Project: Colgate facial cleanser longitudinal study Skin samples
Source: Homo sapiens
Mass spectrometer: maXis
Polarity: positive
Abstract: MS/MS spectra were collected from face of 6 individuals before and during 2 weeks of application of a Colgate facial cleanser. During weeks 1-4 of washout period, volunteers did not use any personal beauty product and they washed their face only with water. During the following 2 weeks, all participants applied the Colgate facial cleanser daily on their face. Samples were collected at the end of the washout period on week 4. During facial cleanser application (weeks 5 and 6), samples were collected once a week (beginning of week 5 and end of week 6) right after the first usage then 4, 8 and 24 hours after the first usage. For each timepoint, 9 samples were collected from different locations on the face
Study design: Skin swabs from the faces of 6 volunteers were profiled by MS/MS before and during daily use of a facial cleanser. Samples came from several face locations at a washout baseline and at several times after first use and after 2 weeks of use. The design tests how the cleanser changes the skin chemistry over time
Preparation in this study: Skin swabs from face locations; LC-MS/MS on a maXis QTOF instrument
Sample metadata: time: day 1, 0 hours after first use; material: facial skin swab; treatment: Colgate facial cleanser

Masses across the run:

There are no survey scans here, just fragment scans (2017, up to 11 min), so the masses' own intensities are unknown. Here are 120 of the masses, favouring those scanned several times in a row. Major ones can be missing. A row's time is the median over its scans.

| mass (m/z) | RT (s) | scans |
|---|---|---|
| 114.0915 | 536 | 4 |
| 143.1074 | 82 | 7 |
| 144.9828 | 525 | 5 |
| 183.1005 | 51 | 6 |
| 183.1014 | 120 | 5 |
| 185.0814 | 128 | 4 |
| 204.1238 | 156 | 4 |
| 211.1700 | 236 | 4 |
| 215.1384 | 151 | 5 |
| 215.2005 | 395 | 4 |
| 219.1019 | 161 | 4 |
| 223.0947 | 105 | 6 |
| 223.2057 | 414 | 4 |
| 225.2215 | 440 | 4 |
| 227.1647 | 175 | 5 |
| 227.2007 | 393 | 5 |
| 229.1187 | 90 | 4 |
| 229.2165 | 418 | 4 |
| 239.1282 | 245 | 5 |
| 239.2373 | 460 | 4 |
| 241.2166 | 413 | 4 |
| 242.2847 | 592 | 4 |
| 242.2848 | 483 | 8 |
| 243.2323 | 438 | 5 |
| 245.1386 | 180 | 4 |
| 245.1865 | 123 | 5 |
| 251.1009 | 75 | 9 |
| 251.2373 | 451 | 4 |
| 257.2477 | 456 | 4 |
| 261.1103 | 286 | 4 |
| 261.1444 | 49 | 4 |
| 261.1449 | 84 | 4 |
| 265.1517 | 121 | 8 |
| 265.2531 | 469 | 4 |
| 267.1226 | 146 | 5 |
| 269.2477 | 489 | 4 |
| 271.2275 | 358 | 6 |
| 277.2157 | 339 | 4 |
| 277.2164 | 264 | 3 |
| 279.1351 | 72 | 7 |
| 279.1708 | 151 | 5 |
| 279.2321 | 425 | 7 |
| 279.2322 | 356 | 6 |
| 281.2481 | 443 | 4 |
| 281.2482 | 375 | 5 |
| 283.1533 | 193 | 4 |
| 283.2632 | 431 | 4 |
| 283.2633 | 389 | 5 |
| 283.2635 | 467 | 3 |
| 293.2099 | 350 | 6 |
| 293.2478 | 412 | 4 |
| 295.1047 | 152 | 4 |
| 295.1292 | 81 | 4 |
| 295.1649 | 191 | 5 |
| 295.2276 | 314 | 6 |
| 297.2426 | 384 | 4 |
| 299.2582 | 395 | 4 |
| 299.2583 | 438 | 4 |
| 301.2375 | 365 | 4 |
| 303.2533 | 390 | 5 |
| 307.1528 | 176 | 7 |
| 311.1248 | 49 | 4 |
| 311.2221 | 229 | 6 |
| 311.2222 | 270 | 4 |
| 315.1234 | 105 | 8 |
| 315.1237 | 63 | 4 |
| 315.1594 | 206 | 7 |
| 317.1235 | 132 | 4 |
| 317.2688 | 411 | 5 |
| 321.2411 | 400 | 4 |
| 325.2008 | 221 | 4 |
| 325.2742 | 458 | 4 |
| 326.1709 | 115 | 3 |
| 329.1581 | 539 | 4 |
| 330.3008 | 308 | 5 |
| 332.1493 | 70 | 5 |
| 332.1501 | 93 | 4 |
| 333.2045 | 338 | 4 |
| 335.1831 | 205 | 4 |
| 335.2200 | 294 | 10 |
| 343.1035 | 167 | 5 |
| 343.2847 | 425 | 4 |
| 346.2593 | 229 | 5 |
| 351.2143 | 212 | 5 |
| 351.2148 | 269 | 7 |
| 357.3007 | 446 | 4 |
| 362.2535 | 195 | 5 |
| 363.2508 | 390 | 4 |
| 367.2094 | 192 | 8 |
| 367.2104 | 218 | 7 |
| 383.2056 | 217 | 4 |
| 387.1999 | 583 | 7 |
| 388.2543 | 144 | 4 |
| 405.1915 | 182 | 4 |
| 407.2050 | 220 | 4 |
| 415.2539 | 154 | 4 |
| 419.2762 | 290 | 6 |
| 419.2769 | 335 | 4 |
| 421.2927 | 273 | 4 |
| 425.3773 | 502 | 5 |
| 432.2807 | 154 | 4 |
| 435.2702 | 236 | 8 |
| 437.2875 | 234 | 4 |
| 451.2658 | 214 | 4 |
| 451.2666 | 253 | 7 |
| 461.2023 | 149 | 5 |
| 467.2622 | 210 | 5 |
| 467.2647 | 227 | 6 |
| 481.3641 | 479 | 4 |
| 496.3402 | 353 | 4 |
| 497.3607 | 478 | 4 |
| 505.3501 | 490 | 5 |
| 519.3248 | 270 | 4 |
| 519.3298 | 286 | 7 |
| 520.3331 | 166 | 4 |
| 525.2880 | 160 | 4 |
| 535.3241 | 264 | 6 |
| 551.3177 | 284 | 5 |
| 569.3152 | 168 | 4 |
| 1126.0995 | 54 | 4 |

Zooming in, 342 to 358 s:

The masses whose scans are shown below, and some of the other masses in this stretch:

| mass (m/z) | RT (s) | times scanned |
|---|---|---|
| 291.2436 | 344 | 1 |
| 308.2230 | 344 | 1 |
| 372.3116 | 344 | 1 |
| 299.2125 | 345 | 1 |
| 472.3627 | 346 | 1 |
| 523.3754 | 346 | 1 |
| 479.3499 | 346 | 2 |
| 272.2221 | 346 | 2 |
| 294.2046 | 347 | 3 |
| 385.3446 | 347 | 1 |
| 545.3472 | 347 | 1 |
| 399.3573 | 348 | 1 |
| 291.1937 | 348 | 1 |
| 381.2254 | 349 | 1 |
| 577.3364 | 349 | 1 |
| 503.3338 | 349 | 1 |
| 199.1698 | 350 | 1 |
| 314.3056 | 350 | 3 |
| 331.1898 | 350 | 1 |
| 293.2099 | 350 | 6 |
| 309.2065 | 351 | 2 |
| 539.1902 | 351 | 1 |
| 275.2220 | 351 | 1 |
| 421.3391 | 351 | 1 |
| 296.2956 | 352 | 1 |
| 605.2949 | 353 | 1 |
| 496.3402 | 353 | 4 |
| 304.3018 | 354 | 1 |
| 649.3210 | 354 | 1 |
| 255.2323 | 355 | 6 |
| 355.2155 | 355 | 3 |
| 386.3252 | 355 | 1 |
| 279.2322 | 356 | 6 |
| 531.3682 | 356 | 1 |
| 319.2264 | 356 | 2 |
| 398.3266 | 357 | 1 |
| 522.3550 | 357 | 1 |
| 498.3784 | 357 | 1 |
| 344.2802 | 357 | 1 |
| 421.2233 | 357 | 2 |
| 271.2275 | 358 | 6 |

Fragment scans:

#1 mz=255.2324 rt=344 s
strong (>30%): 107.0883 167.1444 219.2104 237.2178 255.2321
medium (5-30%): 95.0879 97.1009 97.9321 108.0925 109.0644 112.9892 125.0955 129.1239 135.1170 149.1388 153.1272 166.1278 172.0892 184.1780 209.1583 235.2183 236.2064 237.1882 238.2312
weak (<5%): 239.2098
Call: C16H31O2+; most likely C16H30O2 as [M+H]+. No structure assigned.

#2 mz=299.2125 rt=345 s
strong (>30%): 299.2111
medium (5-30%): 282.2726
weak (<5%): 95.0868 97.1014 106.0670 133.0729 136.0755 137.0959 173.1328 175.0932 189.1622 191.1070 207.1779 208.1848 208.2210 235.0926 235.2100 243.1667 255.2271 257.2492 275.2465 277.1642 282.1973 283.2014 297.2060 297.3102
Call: Fragments with one fitting formula: 173.1328 C13H17+, 97.1014 C7H13+.

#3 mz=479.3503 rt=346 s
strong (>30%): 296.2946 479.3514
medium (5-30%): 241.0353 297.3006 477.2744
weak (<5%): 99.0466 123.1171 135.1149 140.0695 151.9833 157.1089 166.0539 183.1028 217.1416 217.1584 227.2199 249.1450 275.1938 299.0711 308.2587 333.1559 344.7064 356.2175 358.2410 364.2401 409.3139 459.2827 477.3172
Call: Likely CCCCCCCCCCCCCCCC(=O)NCCC[N+](C)(C)CC(O)CS(=O)(=O)[O-] or a close isomer (C24H50N2O5S, [M+H]+). This scan alone may not settle the call. (p = 0.74).
Peaks:
479.3514 = precursor
296.2946 = C19H38NO+ (loss of C5H13NO4S)

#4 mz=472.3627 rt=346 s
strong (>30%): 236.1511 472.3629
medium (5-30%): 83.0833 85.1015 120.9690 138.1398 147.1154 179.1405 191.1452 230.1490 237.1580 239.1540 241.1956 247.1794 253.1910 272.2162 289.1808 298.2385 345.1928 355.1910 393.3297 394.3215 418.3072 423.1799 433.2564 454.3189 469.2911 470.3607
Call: Tentative composition C26H50NO6+. This scan alone may not settle the call.

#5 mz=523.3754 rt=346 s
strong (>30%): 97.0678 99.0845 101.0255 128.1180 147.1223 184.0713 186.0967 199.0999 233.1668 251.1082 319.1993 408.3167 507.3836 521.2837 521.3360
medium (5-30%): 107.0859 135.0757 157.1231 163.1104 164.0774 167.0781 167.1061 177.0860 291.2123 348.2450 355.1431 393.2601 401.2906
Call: Fragments with one fitting formula: 157.1231 C9H17O2+, 107.0859 C8H11+.

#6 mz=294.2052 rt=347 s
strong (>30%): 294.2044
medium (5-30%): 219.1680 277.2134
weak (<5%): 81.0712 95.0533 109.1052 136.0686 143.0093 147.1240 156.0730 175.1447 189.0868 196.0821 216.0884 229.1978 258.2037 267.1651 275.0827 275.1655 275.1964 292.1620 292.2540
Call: Tentative composition C15H29NNaO3+. This scan alone may not settle the call.

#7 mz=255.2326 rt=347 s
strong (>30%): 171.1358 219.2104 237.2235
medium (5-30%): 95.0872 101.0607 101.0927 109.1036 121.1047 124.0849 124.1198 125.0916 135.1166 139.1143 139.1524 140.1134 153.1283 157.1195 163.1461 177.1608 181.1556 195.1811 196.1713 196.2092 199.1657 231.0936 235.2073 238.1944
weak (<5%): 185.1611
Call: C16H31O2+; most likely C16H30O2 as [M+H]+. No structure assigned.

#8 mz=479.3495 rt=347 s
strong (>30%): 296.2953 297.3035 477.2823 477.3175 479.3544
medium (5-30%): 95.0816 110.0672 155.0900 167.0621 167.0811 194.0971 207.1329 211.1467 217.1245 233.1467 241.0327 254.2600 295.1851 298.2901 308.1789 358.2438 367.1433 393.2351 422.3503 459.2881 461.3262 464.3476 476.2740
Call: Tentative composition C24H51N2O5S+.

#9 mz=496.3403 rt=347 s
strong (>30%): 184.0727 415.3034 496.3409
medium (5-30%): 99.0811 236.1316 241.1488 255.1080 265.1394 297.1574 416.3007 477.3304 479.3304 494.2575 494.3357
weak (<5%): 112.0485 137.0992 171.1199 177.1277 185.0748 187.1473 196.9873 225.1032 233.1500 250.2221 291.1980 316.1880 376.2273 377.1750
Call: Tentative composition C24H51NO7P+. (p = 0.83). Class: Glycerophospholipids.
Peaks:
316.1880 = C12H31NO6P+ (loss of C12H20O)
187.1473 = C14H19+
184.0727 = C5H15NO4P+
177.1277 = C12H17O+
99.0811 = C6H11O+

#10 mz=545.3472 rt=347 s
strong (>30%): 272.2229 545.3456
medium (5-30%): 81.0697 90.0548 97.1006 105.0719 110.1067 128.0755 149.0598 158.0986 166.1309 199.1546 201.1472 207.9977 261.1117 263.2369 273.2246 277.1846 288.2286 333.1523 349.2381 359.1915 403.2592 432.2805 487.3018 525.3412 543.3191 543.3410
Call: Fragments with one fitting formula: 97.1006 C7H13+, 90.0548 C3H8NO2+, 81.0697 C6H9+.

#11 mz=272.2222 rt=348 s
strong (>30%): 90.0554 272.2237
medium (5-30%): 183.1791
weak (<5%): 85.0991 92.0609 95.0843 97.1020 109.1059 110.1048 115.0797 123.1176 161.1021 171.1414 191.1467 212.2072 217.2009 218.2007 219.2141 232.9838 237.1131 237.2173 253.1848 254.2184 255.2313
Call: C15H30NO3+; most likely C15H29NO3 as [M+H]+. No structure assigned. This scan alone may not settle the call. (p = 0.82).
Peaks:
272.2237 = precursor
90.0554 = C3H8NO2+ (loss of C12H22O)
Chance of each structure for C15H29NO3 [M+H]+:
0.13 2-(dodecanoylamino)propanoic acid, CCCCCCCCCCCC(=O)NC(C)C(=O)O
0.03 N-Dodecanoyl-N-methylglycine, CCCCCCCCCCCC(=O)N(C)CC(=O)O
0.84 none of these

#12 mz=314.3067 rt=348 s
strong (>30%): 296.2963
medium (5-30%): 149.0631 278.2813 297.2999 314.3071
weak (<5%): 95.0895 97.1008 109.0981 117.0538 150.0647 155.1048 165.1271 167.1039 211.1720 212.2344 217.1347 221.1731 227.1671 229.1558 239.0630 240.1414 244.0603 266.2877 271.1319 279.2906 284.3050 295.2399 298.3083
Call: The ion is C19H40NO2+. This scan alone may not settle the call. (p = 0.90).
Peaks:
314.3071 = precursor
296.2963 = C19H38NO+ (loss of H2O)

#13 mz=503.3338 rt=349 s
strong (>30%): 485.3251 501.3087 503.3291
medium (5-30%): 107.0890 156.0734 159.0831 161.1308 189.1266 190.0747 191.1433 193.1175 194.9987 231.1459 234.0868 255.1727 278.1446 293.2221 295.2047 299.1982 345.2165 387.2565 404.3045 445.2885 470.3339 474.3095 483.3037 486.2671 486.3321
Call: Tentative composition C28H48NaO6+. This scan alone may not settle the call.

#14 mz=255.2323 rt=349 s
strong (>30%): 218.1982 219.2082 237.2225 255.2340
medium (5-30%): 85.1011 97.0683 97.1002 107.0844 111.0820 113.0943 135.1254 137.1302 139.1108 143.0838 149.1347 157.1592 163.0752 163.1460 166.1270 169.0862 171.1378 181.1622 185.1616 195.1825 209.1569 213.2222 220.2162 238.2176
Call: The ion is C16H31O2+.

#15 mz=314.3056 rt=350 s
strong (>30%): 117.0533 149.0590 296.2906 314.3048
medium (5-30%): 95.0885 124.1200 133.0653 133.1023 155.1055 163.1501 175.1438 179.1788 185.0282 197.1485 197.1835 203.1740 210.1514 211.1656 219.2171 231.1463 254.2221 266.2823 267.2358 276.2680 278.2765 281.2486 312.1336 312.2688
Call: C19H40NO2+; most likely C19H39NO2 as [M+H]+. No structure assigned.

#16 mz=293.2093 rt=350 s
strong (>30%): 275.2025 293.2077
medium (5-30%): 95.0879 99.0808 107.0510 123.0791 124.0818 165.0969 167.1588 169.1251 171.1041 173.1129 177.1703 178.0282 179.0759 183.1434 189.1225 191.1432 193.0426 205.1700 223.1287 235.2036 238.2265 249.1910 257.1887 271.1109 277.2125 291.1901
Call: Precursor loses 2 H2O to 257.1887.

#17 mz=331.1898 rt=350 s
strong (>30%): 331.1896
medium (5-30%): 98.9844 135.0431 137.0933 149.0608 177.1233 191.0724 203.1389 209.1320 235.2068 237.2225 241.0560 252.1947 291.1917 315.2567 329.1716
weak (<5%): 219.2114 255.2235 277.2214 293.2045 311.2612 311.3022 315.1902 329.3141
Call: The ion is C18H28NaO4+. Another ion of the same compound would help confirm this.

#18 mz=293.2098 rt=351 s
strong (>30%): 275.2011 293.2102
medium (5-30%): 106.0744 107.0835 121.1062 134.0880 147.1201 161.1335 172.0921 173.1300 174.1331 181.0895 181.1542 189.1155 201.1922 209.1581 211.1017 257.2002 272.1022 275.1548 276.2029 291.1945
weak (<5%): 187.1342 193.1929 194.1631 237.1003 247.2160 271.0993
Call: The ion is C18H29O3+.

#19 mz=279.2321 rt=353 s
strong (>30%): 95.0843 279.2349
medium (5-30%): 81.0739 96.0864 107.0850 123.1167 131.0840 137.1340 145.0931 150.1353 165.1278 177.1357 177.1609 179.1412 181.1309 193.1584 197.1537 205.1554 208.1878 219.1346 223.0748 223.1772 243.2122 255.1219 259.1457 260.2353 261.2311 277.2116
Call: Precursor loses 2 H2O to 243.2122. Fragments with one fitting formula: 123.1167 C9H15+, 107.0850 C8H11+.

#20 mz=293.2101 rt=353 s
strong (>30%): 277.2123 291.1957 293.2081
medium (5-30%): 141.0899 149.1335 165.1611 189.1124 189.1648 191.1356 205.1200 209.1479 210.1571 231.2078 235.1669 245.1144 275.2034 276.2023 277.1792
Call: Tentative composition C18H29O3+. This scan alone may not settle the call.

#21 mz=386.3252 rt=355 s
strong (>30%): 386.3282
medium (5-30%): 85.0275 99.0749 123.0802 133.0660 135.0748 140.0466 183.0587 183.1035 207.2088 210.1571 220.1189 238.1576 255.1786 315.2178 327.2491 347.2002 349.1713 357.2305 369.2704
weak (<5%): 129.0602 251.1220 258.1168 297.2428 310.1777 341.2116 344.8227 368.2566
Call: Tentative composition C22H44NO4+. This scan alone may not settle the call.

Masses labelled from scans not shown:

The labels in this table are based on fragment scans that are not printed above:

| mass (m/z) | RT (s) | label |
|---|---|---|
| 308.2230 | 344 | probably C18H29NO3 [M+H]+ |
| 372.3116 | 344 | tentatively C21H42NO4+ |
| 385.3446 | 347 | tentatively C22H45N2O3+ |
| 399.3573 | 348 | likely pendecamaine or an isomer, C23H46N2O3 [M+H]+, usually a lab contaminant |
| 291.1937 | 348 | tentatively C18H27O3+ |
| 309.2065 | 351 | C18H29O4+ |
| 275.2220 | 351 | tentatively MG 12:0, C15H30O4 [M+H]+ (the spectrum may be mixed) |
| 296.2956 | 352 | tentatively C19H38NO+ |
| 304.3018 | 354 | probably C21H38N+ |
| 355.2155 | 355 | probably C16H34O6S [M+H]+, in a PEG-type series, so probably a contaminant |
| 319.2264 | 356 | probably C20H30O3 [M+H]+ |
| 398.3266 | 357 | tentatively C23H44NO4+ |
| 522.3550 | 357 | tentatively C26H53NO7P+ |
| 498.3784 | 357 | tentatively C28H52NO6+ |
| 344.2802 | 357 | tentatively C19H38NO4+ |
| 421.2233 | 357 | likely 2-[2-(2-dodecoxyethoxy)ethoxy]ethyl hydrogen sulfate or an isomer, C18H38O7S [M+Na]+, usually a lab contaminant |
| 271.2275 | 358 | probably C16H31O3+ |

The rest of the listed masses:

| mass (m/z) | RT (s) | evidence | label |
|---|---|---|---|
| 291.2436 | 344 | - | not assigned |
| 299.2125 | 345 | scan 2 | not assigned |
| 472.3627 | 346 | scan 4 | tentatively C26H50NO6+ |
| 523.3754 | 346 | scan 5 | not assigned |
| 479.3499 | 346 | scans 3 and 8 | likely CCCCCCCCCCCCCCCC(=O)NCCC[N+](C)(C)CC(O)CS(=O)(=O)[O-] or an isomer, C24H50N2O5S [M+H]+, usually a lab contaminant |
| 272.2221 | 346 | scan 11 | probably C15H29NO3 [M+H]+ |
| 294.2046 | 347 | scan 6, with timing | probably [M+Na]+ of the molecule that gives 272.2221 (C15H29NO3) |
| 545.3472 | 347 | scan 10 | not assigned |
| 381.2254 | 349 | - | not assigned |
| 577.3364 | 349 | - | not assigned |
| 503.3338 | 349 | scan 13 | tentatively C28H48NaO6+ |
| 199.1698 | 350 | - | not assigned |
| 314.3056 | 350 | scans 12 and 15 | probably C19H39NO2 [M+H]+ |
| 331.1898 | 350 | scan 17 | probably C18H28NaO4+ |
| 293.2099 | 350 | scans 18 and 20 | probably C18H29O3+ |
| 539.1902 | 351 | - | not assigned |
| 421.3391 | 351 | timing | probably [M+Na]+ of the molecule that gives 399.3573 (likely pendecamaine or an isomer), usually a lab contaminant |
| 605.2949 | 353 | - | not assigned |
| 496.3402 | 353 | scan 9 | tentatively C24H51NO7P+ |
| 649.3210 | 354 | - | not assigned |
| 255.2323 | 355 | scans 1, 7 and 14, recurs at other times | probably C16H30O2 [M+H]+ (perhaps background, or a peak's tail) |
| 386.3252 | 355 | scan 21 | tentatively C22H44NO4+ |
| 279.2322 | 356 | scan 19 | not assigned |
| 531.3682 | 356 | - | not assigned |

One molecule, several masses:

- At 346 s, 2 masses probably come from one molecule, C15H29NO3: 272.2221 [M+H]+ and 294.2046 [M+Na]+.
- At 348 s, 2 masses probably come from one molecule, likely pendecamaine or an isomer (C23H46N2O3), usually a lab contaminant: 399.3573 [M+H]+ and 421.3391 [M+Na]+.